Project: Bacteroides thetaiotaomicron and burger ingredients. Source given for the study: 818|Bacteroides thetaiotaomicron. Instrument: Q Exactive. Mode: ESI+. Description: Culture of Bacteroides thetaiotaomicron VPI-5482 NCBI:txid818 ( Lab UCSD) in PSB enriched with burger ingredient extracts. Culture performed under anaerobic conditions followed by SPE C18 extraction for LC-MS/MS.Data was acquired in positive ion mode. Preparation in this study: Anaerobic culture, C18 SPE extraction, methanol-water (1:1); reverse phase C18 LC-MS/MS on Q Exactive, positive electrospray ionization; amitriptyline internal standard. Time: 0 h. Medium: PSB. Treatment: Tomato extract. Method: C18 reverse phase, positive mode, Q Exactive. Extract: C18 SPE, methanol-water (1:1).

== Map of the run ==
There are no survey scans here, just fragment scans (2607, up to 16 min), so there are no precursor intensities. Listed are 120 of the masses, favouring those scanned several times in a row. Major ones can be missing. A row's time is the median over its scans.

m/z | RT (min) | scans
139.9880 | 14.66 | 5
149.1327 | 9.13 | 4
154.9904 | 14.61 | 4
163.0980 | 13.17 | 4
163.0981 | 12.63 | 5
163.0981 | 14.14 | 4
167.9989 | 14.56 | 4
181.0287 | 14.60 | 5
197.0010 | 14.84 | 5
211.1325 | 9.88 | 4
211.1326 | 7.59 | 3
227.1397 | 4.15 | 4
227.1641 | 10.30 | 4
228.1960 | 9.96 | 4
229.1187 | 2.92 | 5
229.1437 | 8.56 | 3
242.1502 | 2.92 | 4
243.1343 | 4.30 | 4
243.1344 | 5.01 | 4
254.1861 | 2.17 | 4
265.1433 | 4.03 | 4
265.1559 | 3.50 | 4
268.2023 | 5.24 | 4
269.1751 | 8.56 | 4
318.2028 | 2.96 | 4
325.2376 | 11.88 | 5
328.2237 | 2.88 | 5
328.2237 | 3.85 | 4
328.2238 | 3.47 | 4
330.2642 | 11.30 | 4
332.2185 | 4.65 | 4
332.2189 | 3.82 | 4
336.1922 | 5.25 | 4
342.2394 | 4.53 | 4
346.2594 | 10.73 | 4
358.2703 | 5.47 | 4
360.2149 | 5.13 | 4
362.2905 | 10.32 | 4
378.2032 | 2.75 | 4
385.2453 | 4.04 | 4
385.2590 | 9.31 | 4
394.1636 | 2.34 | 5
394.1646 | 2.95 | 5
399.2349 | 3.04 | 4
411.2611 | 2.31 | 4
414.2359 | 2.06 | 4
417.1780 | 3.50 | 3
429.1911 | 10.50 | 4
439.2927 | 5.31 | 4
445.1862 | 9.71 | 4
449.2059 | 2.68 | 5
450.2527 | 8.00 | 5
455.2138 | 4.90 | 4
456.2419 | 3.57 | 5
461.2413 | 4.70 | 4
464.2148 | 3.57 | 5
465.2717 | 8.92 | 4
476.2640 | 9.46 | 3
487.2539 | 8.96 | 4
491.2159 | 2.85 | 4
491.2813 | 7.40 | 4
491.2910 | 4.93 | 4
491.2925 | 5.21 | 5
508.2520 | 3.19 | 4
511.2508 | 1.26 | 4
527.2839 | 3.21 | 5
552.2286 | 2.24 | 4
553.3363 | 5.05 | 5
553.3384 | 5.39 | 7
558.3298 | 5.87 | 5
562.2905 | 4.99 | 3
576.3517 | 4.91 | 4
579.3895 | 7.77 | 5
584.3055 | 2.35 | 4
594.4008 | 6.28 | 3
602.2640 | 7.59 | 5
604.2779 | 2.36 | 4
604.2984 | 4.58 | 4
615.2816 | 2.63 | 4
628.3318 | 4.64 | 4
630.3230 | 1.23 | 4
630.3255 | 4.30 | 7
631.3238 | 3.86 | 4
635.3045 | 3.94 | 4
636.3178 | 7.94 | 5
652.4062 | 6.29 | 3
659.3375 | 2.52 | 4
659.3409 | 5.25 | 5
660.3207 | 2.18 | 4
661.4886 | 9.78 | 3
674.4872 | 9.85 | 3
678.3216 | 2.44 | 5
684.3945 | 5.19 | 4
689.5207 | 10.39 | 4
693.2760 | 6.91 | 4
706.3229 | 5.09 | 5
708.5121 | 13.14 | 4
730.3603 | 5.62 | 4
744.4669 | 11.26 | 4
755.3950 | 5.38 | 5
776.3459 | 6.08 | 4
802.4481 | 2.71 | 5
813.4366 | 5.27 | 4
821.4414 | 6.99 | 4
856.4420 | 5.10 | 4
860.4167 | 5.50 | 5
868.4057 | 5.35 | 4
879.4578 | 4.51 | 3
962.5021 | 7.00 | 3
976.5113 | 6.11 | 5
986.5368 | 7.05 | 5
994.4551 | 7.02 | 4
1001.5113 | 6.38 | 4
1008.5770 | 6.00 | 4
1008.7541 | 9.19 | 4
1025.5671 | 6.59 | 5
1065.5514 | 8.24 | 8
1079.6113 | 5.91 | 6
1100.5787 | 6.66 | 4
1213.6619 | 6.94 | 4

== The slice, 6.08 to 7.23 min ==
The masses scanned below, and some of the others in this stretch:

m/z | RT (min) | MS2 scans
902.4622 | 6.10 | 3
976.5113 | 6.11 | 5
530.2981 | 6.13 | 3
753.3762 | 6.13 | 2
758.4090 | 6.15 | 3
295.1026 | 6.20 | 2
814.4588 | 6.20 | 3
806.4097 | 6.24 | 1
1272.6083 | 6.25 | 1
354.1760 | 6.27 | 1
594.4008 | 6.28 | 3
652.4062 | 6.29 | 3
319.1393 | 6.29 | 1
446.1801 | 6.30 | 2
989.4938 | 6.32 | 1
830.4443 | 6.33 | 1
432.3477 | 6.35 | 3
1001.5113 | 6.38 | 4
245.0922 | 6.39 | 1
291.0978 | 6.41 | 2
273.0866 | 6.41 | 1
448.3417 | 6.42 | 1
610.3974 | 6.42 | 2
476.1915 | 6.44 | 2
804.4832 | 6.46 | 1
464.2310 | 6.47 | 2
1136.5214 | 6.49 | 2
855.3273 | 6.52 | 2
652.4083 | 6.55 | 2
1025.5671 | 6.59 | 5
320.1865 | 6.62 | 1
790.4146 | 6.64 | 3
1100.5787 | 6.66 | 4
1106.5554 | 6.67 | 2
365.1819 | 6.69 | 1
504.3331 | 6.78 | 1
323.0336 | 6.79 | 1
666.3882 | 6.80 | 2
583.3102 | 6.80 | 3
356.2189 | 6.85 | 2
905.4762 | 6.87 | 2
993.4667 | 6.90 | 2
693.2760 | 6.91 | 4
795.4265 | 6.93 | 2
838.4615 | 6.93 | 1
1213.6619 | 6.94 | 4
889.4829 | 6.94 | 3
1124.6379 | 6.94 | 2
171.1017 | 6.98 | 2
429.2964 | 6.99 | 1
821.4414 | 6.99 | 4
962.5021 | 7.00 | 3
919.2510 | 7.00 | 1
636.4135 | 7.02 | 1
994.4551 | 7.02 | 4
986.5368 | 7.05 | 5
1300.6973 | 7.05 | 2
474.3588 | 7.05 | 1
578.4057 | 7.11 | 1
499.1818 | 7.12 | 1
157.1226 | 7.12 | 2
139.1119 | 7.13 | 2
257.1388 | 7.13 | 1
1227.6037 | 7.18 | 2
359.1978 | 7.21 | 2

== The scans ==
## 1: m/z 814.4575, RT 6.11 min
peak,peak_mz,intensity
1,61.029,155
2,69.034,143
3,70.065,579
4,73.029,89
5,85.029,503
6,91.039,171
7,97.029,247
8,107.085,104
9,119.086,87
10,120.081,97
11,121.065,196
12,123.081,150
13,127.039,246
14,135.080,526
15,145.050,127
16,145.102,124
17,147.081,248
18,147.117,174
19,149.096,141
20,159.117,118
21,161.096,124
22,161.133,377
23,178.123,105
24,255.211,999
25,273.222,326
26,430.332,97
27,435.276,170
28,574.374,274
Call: Composition C41H68NO15+; not identified further. Likely class: Steroids and steroid derivatives.
Peak assignments:
  574.374: C33H52NO7+
  435.276: C25H39O6+
  430.332: C27H44NO3+
  273.222: C19H29O+
  255.211: C19H27+
  178.123: C11H16NO+
  161.133: C12H17+
  161.096: C11H13O+
  159.117: C12H15+
  149.096: C10H13O+
  147.117: C11H15+
  147.081: C10H11O+
  145.102: C11H13+
  145.050: C6H9O4+
  135.080: C9H11O+
  127.039: C6H7O3+
  123.081: C8H11O+
  121.065: C8H9O+
  120.081: C8H10N+
  119.086: C9H11+
  107.085: C8H11+
  97.029: C5H5O2+
  91.039: C3H7O3+
  85.029: C4H5O2+
  73.029: C3H5O2+
  70.065: C4H8N+
  69.034: C4H5O+
  61.029: C2H5O2+

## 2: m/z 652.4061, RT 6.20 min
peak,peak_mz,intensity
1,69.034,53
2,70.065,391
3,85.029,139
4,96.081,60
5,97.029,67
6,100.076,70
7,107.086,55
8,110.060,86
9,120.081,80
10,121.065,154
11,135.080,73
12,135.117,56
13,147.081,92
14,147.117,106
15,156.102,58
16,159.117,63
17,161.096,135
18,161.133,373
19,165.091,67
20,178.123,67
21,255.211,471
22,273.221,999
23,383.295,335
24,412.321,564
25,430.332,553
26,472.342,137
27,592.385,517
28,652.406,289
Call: C35H58NO10+; most likely C35H57NO10 as [M+H]+. No structure assigned. Likely class: Steroids and steroid derivatives.
Possible structures for C35H57NO10 [M+H]+ (probability):
  CC(=O)OC1CC(CO)CNC12OC1CC3C4CCC5CC(OC6OC(CO)C(O)C(O)C6O)CCC5(C)C4CCC3(C)C1C2C (in silico), p=11%
  not listed, p=89%
Peak assignments:
  652.406: C35H58NO10+ (precursor)
  592.385: C33H54NO8+ loss of C2H4O2
  472.342: C29H46NO4+
  430.332: C27H44NO3+
  412.321: C27H42NO2+
  383.295: C26H39O2+
  273.221: C19H29O+
  255.211: C19H27+
  178.123: C11H16NO+
  165.091: C10H13O2+
  161.133: C12H17+
  161.096: C11H13O+
  159.117: C12H15+
  156.102: C8H14NO2+
  147.117: C11H15+
  147.081: C10H11O+
  135.117: C10H15+
  135.080: C9H11O+
  121.065: C8H9O+
  120.081: C8H10N+
  110.060: C6H8NO+
  107.086: C8H11+
  100.076: C5H10NO+
  97.029: C5H5O2+
  96.081: C6H10N+
  85.029: C4H5O2+
  70.065: C4H8N+
  69.034: C4H5O+

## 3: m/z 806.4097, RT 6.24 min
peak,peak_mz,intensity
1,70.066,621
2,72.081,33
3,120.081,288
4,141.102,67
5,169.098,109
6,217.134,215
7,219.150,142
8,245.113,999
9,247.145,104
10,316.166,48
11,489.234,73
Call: Likely CC(NC(=O)C(NC(=O)C(N)Cc1ccccc1)C(C)C)C(=O)N1CCCC1C(=O)NC(Cc1ccccc1)C(=O)N1CCCC1C(=O)NC(CCC(=O)O)C(=O)O or a close isomer (C41H55N7O10, [M+H]+). Likely class: Carboxylic acids and derivatives.
Peak assignments:
  489.234: C24H33N4O7+
  316.166: C17H22N3O3+
  247.145: C14H19N2O2+
  245.113: C10H17N2O5+
  219.150: C13H19N2O+
  217.134: C13H17N2O+
  169.098: C8H13N2O2+
  141.102: C7H13N2O+
  120.081: C8H10N+
  70.066: C4H8N+

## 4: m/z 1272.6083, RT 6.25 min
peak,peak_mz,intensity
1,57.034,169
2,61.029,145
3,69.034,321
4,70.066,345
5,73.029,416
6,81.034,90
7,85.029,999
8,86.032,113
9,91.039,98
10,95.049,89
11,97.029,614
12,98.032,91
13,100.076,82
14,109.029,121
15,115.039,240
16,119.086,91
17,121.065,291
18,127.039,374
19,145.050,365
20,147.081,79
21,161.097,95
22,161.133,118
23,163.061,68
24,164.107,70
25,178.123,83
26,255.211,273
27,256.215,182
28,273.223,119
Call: Best ion formula, uncertain: C58H96NO29+. What was isolated is the M+2 isotope of that ion.

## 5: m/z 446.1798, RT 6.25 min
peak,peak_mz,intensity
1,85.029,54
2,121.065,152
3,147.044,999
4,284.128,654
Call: [M+H]+ of C23H27NO8; a weak lead is O=C(C=Cc1ccc(OC2OC(CO)C(O)C(O)C2O)cc1)NCCc1ccc(O)cc1 or something close to it. Likely class: Organooxygen compounds.
Peak assignments:
  284.128: C17H18NO3+
  147.044: C9H7O2+
  121.065: C8H9O+
  85.029: C4H5O2+

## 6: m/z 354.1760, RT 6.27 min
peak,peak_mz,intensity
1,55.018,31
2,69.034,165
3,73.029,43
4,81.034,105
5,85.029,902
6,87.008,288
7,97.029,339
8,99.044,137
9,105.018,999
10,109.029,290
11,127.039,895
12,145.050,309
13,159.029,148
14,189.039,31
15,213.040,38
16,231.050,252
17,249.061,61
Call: C14H28NO9+; most likely C14H24O9 as [M+NH4]+. No structure assigned. Likely class: Fatty Acyls.
Possible structures for C14H24O9 [M+NH4]+ (probability):
  CC(C)CCOC1OC(COC(=O)CC(=O)O)C(O)C(O)C1O (in silico), p=7%
  CCCCCOC1OC(COC(=O)CC(=O)O)C(O)C(O)C1O (in silico), p=5%
  not listed, p=88%
Peak assignments:
  159.029: C6H7O5+
  145.050: C6H9O4+
  127.039: C6H7O3+
  109.029: C6H5O2+
  105.018: C3H5O4+
  99.044: C5H7O2+
  97.029: C5H5O2+
  87.008: C3H3O3+
  85.029: C4H5O2+
  81.034: C5H5O+
  73.029: C3H5O2+
  69.034: C4H5O+

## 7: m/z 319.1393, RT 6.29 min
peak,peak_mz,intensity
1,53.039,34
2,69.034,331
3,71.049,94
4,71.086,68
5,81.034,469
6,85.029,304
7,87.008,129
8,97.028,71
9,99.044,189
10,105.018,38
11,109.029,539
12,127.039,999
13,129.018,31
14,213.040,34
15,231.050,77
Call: Appears at about the same time as scan 6, and together they fit one molecule, C14H24O9, as [M+NH4]+ there and [M+H-H2O]+ here. So this ion is probably C14H23O8+.
Peak assignments:
  231.050: C9H11O7+ loss of C5H12O
  127.039: C6H7O3+
  109.029: C6H5O2+
  99.044: C5H7O2+
  97.028: C5H5O2+
  87.008: C3H3O3+
  85.029: C4H5O2+
  81.034: C5H5O+
  71.086: C5H11+
  71.049: C4H7O+
  69.034: C4H5O+

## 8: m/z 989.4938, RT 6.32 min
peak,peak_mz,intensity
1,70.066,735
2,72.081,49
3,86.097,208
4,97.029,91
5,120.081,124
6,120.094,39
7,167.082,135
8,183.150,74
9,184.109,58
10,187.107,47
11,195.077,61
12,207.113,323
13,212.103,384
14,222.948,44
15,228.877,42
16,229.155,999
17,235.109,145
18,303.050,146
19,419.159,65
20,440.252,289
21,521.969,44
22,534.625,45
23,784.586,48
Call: Best ion formula, uncertain: C45H69N10O15+.
Peak assignments:
  303.050: C15H11O7+
  235.109: C12H15N2O3+
  229.155: C11H21N2O3+
  212.103: C9H14N3O3+
  207.113: C11H15N2O2+
  195.077: C9H11N2O3+
  187.107: C8H15N2O3+
  184.109: C8H14N3O2+
  183.150: C10H19N2O+
  167.082: C8H11N2O2+
  120.081: C8H10N+
  97.029: C5H5O2+
  86.097: C5H12N+
  72.081: C4H10N+
  70.066: C4H8N+

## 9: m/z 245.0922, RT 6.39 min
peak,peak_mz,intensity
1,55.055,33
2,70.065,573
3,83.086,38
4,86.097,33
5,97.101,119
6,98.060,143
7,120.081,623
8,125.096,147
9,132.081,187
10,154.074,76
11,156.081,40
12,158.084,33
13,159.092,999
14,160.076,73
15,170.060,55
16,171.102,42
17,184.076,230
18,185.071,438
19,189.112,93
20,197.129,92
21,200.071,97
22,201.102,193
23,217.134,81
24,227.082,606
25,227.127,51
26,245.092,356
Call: Composition C13H13N2O3+; not identified further.
Peak assignments:
  245.092: C13H13N2O3+ (precursor)
  227.082: C13H11N2O2+ loss of H2O
  201.102: C12H13N2O+ loss of CO2
  200.071: C12H10NO2+ loss of CH3NO
  185.071: C11H9N2O+ loss of C2H4O2
  184.076: C12H10NO+ loss of CH3NO2
  170.060: C11H8NO+ loss of C2H5NO2
  160.076: C10H10NO+ loss of C3H3NO2
  159.092: C10H11N2+ loss of C3H2O3
  156.081: C11H10N+ loss of C2H3NO3
  132.081: C9H10N+
  120.081: C8H10N+
  98.060: C5H8NO+
  70.065: C4H8N+

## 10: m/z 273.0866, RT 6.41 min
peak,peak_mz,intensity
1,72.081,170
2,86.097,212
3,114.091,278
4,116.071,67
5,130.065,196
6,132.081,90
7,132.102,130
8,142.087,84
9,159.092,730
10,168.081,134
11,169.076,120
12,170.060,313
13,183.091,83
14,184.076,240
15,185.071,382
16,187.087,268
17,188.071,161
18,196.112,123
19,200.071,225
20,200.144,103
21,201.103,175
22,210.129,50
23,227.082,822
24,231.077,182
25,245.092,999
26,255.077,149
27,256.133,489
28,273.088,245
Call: Composition C14H13N2O4+; not identified further.
Peak assignments:
  273.088: C14H13N2O4+ (precursor)
  255.077: C14H11N2O3+ loss of H2O
  245.092: C13H13N2O3+ loss of CO
  231.077: C12H11N2O3+ loss of C2H2O
  227.082: C13H11N2O2+ loss of CH2O2
  201.103: C12H13N2O+ loss of C2O3
  200.071: C12H10NO2+ loss of C2H3NO2
  188.071: C11H10NO2+ loss of C3H3NO2
  187.087: C11H11N2O+ loss of C3H2O3
  185.071: C11H9N2O+ loss of C3H4O3
  184.076: C12H10NO+ loss of C2H3NO3
  183.091: C12H11N2+ loss of C2H2O4
  170.060: C11H8NO+
  169.076: C11H9N2+
  168.081: C12H10N+
  159.092: C10H11N2+
  132.081: C9H10N+
  130.065: C9H8N+

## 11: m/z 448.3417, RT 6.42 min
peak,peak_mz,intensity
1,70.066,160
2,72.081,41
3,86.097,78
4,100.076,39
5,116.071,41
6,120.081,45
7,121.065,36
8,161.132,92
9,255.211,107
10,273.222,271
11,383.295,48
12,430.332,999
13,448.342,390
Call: Composition C27H46NO4+; not identified further. Likely class: Steroids and steroid derivatives.
Peak assignments:
  448.342: C27H46NO4+ (precursor)
  430.332: C27H44NO3+ loss of H2O
  383.295: C26H39O2+
  273.222: C19H29O+
  255.211: C19H27+
  161.132: C12H17+
  120.081: C8H10N+
  116.071: C5H10NO2+
  86.097: C5H12N+
  72.081: C4H10N+
  70.066: C4H8N+

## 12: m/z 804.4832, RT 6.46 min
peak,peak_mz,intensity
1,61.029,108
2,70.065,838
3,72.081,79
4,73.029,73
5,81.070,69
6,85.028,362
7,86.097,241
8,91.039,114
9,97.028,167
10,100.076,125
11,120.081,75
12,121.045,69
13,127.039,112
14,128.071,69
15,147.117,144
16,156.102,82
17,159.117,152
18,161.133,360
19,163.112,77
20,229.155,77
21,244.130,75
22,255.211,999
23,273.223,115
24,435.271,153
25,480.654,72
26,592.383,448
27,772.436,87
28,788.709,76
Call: By mass alone: 163.112 C11H15O+, 161.133 C12H17+, 159.117 C12H15+, 156.102 C8H14NO2+, 147.117 C11H15+, 128.071 C6H10NO2+, 127.039 C6H7O3+, 120.081 C8H10N+, 100.076 C5H10NO+, 97.028 C5H5O2+, 91.039 C3H7O3+, 86.097 C5H12N+, 85.028 C4H5O2+, 81.070 C6H9+, 73.029 C3H5O2+, 72.081 C4H10N+, 70.065 C4H8N+, 61.029 C2H5O2+. Often a marker: 86.097 (leucine or isoleucine immonium), 70.065 (proline immonium); isomers are possible.

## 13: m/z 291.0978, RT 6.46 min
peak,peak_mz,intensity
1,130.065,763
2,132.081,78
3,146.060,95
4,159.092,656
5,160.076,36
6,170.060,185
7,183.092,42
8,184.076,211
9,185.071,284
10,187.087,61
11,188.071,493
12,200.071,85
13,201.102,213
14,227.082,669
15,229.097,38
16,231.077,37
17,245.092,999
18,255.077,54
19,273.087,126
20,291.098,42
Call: [M+H]+ of C14H14N2O5; best candidate, uncertain: Malonyltryptophan, O=C(O)CC(=O)NC(Cc1c[nH]c2ccccc12)C(=O)O. Likely class: Carboxylic acids and derivatives.
Possible structures for C14H14N2O5 [M+H]+ (probability):
  Malonyltryptophan, O=C(O)CC(=O)NC(Cc1c[nH]c2ccccc12)C(=O)O, p=68%
  not listed, p=32%
Peak assignments:
  291.098: C14H15N2O5+ (precursor)
  273.087: C14H13N2O4+ loss of H2O
  255.077: C14H11N2O3+ loss of 2 H2O
  245.092: C13H13N2O3+ loss of CH2O2
  227.082: C13H11N2O2+ loss of CH2O2 + H2O
  201.102: C12H13N2O+ loss of C2H2O4
  200.071: C12H10NO2+ loss of C2H5NO3
  188.071: C11H10NO2+
  187.087: C11H11N2O+
  185.071: C11H9N2O+
  184.076: C12H10NO+
  183.092: C12H11N2+
  170.060: C11H8NO+
  159.092: C10H11N2+
  146.060: C9H8NO+
  132.081: C9H10N+
  130.065: C9H8N+

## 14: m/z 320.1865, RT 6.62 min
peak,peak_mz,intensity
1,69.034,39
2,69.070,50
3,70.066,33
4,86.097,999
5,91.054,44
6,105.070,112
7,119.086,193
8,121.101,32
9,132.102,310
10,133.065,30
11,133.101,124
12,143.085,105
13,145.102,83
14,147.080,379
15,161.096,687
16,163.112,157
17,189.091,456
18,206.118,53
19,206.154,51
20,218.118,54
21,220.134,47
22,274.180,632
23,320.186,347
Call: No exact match. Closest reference: JA-L-Ile, CCC=CCC1C(=O)CCC1CC(=O)NC(C(=O)O)C(C)CC ([M+H]+ 324.2169), shifted by -4.0313 (-H4). 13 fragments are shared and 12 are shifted. That gives C18H25NO4 ([M+H]+). The scaffold is a hypothesis.
Peak assignments:
  320.186: C18H26NO4+ (precursor)
  274.180: C17H24NO2+ loss of CH2O2
  218.118: C13H16NO2+
  206.118: C12H16NO2+
  189.091: C12H13O2+
  161.096: C11H13O+
  147.080: C10H11O+
  143.085: C11H11+
  133.101: C10H13+
  132.102: C6H14NO2+
  121.101: C9H13+
  119.086: C9H11+
  105.070: C8H9+
  91.054: C7H7+
  86.097: C5H12N+
  69.070: C5H9+

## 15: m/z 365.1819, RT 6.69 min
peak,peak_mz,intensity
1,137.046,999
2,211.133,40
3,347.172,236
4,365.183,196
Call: C17H25N4O5+; most likely C17H24N4O5 as [M+H]+. No structure assigned. Likely class: Purine nucleosides.
Peak assignments:
  365.183: C17H25N4O5+ (precursor)
  347.172: C17H23N4O4+ loss of H2O
  211.133: C12H19O3+
  137.046: C5H5N4O+

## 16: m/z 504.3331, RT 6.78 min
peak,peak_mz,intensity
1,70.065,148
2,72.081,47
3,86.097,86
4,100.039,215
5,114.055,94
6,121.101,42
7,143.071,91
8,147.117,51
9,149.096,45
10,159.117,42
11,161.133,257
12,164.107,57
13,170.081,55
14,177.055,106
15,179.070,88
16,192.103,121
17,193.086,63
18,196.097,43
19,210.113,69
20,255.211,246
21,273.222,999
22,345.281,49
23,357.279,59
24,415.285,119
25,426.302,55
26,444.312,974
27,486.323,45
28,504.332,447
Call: Composition C29H46NO6+; not identified further. Likely class: Steroids and steroid derivatives.
Peak assignments:
  504.332: C29H46NO6+ (precursor)
  486.323: C29H44NO5+ loss of H2O
  444.312: C27H42NO4+ loss of C2H4O2
  426.302: C27H40NO3+ loss of C2H6O3
  415.285: C26H39O4+ loss of C3H7NO2
  357.279: C24H37O2+
  273.222: C19H29O+
  255.211: C19H27+
  210.113: C11H16NO3+
  196.097: C10H14NO3+
  193.086: C11H13O3+
  192.103: C11H14NO2+
  179.070: C10H11O3+
  177.055: C10H9O3+
  170.081: C8H12NO3+
  164.107: C10H14NO+
  161.133: C12H17+
  159.117: C12H15+
  149.096: C10H13O+
  147.117: C11H15+
  143.071: C7H11O3+
  121.101: C9H13+
  114.055: C5H8NO2+
  100.039: C4H6NO2+
  86.097: C5H12N+
  72.081: C4H10N+
  70.065: C4H8N+

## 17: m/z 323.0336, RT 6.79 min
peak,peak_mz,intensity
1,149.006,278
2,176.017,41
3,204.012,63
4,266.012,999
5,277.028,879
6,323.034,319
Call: C13H11N2O6S+; most likely C13H10N2O6S as [M+H]+. No structure assigned. Likely class: Carboxylic acids and derivatives.
Peak assignments:
  323.034: C13H11N2O6S+ (precursor)
  277.028: C12H9N2O4S+ loss of CH2O2
  266.012: C11H8NO5S+ loss of C2H3NO
  204.012: C10H6NO2S+
  176.017: C9H6NOS+
  149.006: C8H5OS+

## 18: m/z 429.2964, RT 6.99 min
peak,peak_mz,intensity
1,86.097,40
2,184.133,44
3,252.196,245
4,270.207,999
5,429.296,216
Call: Best ion formula, uncertain: C22H41N2O6+.
Peak assignments:
  429.296: C22H41N2O6+ (precursor)
  270.207: C15H28NO3+
  252.196: C15H26NO2+
  184.133: C10H18NO2+
  86.097: C5H12N+

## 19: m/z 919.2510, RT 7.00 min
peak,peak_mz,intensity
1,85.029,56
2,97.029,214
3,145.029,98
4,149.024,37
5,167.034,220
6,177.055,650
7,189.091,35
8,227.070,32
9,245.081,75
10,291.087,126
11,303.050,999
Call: Composition C42H47O23+; not identified further. Likely class: Flavonoids.
Peak assignments:
  303.050: C15H11O7+
  291.087: C15H15O6+
  245.081: C14H13O4+
  177.055: C10H9O3+
  167.034: C8H7O4+
  145.029: C9H5O2+
  97.029: C5H5O2+
  85.029: C4H5O2+

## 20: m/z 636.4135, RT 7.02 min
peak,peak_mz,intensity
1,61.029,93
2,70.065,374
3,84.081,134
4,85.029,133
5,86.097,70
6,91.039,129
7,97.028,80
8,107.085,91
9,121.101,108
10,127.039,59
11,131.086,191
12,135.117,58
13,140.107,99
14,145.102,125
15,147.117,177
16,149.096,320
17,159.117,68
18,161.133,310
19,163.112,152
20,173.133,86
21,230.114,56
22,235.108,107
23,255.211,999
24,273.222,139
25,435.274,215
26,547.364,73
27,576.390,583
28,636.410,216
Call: C35H58NO9+; most likely C35H57NO9 as [M+H]+. No structure assigned. Likely class: Steroids and steroid derivatives.
Possible structures for C35H57NO9 [M+H]+ (probability):
  CC(=O)OC1CC(C)CNC12OC1CC3C4CCC5CC(OC6OC(CO)C(O)C(O)C6O)CCC5(C)C4CCC3(C)C1C2C (in silico), p=18%
  not listed, p=82%
Peak assignments:
  636.410: C35H58NO9+ (precursor)
  576.390: C33H54NO7+ loss of C2H4O2
  547.364: C32H51O7+ loss of C3H7NO2
  435.274: C25H39O6+
  273.222: C19H29O+
  255.211: C19H27+
  173.133: C13H17+
  163.112: C11H15O+
  161.133: C12H17+
  159.117: C12H15+
  149.096: C10H13O+
  147.117: C11H15+
  145.102: C11H13+
  140.107: C8H14NO+
  135.117: C10H15+
  131.086: C10H11+
  127.039: C6H7O3+
  121.101: C9H13+
  107.085: C8H11+
  97.028: C5H5O2+
  91.039: C3H7O3+
  86.097: C5H12N+
  85.029: C4H5O2+
  84.081: C5H10N+
  70.065: C4H8N+
  61.029: C2H5O2+

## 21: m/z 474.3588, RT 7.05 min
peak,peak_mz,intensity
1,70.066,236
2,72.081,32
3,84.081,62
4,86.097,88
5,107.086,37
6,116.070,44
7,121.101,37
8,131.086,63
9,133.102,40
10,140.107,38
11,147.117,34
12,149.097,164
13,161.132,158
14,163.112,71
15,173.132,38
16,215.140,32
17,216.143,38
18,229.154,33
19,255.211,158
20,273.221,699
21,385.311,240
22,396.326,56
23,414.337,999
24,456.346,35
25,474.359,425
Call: Composition C29H48NO4+; not identified further. Likely class: Steroids and steroid derivatives.
Peak assignments:
  474.359: C29H48NO4+ (precursor)
  414.337: C27H44NO2+ loss of C2H4O2
  396.326: C27H42NO+ loss of C2H6O3
  385.311: C26H41O2+ loss of C3H7NO2
  273.221: C19H29O+
  255.211: C19H27+
  163.112: C11H15O+
  161.132: C12H17+
  149.097: C10H13O+
  133.102: C10H13+
  131.086: C10H11+
  116.070: C5H10NO2+
  86.097: C5H12N+
  84.081: C5H10N+
  70.066: C4H8N+

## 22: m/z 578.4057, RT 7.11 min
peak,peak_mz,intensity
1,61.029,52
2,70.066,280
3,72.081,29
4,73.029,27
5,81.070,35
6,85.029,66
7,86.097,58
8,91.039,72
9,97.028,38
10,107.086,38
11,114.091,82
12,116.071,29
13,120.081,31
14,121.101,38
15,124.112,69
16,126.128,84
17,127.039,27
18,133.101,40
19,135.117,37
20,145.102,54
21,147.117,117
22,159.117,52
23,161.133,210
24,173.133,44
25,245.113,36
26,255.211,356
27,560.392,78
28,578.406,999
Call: Composition C33H56NO7+; not identified further. Likely class: Steroids and steroid derivatives.
Peak assignments:
  578.406: C33H56NO7+ (precursor)
  255.211: C19H27+
  173.133: C13H17+
  161.133: C12H17+
  159.117: C12H15+
  147.117: C11H15+
  145.102: C11H13+
  135.117: C10H15+
  133.101: C10H13+
  127.039: C6H7O3+
  126.128: C8H16N+
  124.112: C8H14N+
  121.101: C9H13+
  120.081: C8H10N+
  116.071: C5H10NO2+
  114.091: C6H12NO+
  107.086: C8H11+
  97.028: C5H5O2+
  91.039: C3H7O3+
  86.097: C5H12N+
  85.029: C4H5O2+
  81.070: C6H9+
  73.029: C3H5O2+
  72.081: C4H10N+
  70.066: C4H8N+
  61.029: C2H5O2+

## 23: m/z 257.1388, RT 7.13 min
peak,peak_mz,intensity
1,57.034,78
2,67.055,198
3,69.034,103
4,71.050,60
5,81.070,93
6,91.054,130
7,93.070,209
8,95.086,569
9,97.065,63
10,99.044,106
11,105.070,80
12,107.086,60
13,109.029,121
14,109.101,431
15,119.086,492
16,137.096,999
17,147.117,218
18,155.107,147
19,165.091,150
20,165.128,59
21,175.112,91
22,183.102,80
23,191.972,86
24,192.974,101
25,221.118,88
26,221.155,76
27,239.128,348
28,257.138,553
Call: Composition C13H21O5+; not identified further.
Peak assignments:
  257.138: C13H21O5+ (precursor)
  239.128: C13H19O4+ loss of H2O
  221.118: C13H17O3+ loss of 2 H2O
  183.102: C10H15O3+ loss of C3H6O2
  175.112: C12H15O+
  165.128: C11H17O+ loss of C2H4O4
  165.091: C10H13O2+ loss of C3H8O3
  155.107: C9H15O2+
  147.117: C11H15+
  137.096: C9H13O+
  119.086: C9H11+
  109.101: C8H13+
  109.029: C6H5O2+
  107.086: C8H11+
  105.070: C8H9+
  99.044: C5H7O2+
  97.065: C6H9O+
  95.086: C7H11+
  93.070: C7H9+
  91.054: C7H7+
  81.070: C6H9+
  71.050: C4H7O+
  69.034: C4H5O+
  67.055: C5H7+
  57.034: C3H5O+

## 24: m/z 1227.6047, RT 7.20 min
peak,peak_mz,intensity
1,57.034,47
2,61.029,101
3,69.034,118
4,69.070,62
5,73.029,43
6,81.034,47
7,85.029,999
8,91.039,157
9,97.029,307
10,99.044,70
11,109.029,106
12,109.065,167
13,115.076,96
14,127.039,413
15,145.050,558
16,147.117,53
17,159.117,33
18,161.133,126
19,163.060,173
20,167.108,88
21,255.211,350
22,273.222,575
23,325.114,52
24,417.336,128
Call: Composition C57H95O28+; not identified further. Likely class: Steroids and steroid derivatives.
Peak assignments:
  417.336: C27H45O3+
  325.114: C12H21O10+
  273.222: C19H29O+
  255.211: C19H27+
  167.108: C10H15O2+
  163.060: C6H11O5+
  161.133: C12H17+
  147.117: C11H15+
  145.050: C6H9O4+
  127.039: C6H7O3+
  115.076: C6H11O2+
  109.065: C7H9O+
  109.029: C6H5O2+
  99.044: C5H7O2+
  97.029: C5H5O2+
  91.039: C3H7O3+
  85.029: C4H5O2+
  81.034: C5H5O+
  73.029: C3H5O2+
  69.070: C5H9+
  69.034: C4H5O+
  61.029: C2H5O2+
  57.034: C3H5O+

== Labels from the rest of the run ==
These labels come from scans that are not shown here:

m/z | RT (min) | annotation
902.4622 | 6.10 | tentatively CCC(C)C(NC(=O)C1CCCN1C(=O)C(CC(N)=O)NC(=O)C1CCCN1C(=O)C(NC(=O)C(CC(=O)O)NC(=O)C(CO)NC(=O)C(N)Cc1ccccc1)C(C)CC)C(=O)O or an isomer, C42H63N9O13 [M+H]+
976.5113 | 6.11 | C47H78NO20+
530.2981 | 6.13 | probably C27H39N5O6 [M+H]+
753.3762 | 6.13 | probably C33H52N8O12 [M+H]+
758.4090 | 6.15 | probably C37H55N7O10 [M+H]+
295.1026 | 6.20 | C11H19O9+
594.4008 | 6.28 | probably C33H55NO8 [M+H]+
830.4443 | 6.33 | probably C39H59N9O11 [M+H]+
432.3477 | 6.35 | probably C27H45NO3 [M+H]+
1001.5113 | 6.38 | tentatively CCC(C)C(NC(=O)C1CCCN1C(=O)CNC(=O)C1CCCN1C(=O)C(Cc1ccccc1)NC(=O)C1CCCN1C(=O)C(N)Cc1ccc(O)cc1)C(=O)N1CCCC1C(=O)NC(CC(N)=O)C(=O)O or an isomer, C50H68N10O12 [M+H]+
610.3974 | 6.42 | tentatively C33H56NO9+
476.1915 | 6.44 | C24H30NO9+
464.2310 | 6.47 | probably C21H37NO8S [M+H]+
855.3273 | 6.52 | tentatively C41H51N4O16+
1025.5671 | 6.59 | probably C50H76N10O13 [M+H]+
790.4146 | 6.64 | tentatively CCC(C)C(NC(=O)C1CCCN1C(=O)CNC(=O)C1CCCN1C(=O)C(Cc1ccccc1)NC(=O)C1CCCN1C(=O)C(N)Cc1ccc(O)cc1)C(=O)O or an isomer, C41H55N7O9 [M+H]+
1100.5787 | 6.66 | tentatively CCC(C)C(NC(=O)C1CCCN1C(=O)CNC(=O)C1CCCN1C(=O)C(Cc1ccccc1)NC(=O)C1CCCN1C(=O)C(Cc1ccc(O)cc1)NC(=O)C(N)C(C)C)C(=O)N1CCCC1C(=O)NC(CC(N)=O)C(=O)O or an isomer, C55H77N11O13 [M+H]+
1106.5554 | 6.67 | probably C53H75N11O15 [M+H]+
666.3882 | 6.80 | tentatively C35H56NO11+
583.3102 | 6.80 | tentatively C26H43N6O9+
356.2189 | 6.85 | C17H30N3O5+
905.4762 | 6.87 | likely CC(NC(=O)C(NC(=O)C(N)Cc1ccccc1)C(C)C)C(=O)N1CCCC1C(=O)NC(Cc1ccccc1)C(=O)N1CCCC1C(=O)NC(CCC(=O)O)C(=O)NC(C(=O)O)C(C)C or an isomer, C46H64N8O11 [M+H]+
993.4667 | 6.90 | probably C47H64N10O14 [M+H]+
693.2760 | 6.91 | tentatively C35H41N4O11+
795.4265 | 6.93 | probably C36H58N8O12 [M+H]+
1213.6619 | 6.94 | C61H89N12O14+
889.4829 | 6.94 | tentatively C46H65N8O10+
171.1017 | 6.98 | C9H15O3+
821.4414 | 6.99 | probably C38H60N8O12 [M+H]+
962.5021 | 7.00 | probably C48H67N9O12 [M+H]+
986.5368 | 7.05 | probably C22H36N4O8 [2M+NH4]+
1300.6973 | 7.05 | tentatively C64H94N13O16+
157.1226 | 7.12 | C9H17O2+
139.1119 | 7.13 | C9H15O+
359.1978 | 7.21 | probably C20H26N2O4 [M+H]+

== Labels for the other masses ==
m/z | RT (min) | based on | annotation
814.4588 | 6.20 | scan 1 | C41H68NO15+
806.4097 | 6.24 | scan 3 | likely CC(NC(=O)C(NC(=O)C(N)Cc1ccccc1)C(C)C)C(=O)N1CCCC1C(=O)NC(Cc1ccccc1)C(=O)N1CCCC1C(=O)NC(CCC(=O)O)C(=O)O or an isomer, C41H55N7O10 [M+H]+
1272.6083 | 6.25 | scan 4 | perhaps an isotope peak of C58H96NO29+
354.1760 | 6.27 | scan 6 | probably C14H24O9 [M+NH4]+
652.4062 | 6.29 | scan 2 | probably C35H57NO10 [M+H]+
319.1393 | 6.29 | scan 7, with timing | probably [M+H-H2O]+ of the molecule that gives 354.1760 (C14H24O9)
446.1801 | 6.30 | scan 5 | tentatively O=C(C=Cc1ccc(OC2OC(CO)C(O)C(O)C2O)cc1)NCCc1ccc(O)cc1 or an isomer, C23H27NO8 [M+H]+
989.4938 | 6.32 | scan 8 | tentatively C45H69N10O15+
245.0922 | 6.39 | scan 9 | C13H13N2O3+
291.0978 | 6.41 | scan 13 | tentatively Malonyltryptophan, C14H14N2O5 [M+H]+
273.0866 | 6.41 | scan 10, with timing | probably [M+H-H2O]+ of the molecule that gives 291.0978 (tentatively Malonyltryptophan)
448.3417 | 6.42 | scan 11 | C27H46NO4+
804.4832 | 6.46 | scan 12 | unknown
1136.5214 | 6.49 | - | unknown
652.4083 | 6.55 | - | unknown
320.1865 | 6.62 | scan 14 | probably C18H25NO4 [M+H]+
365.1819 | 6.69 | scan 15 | probably C17H24N4O5 [M+H]+
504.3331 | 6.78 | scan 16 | C29H46NO6+
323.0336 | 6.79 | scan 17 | probably C13H10N2O6S [M+H]+
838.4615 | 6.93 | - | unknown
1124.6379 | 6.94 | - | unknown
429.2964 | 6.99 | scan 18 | tentatively C22H41N2O6+
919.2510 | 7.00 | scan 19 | C42H47O23+
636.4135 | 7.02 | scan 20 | probably C35H57NO9 [M+H]+
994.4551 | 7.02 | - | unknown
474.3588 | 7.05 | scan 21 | C29H48NO4+
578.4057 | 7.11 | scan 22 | C33H56NO7+
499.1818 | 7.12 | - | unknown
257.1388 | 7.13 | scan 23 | C13H21O5+
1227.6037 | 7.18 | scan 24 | C57H95O28+

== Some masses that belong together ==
- At 6.27 min, 2 masses probably come from one molecule, C14H24O9: 354.1760 [M+NH4]+ and 319.1393 [M+H-H2O]+.
- At 6.41 min, 2 masses probably come from one molecule, tentatively Malonyltryptophan (C14H14N2O5): 291.0978 [M+H]+ and 273.0866 [M+H-H2O]+.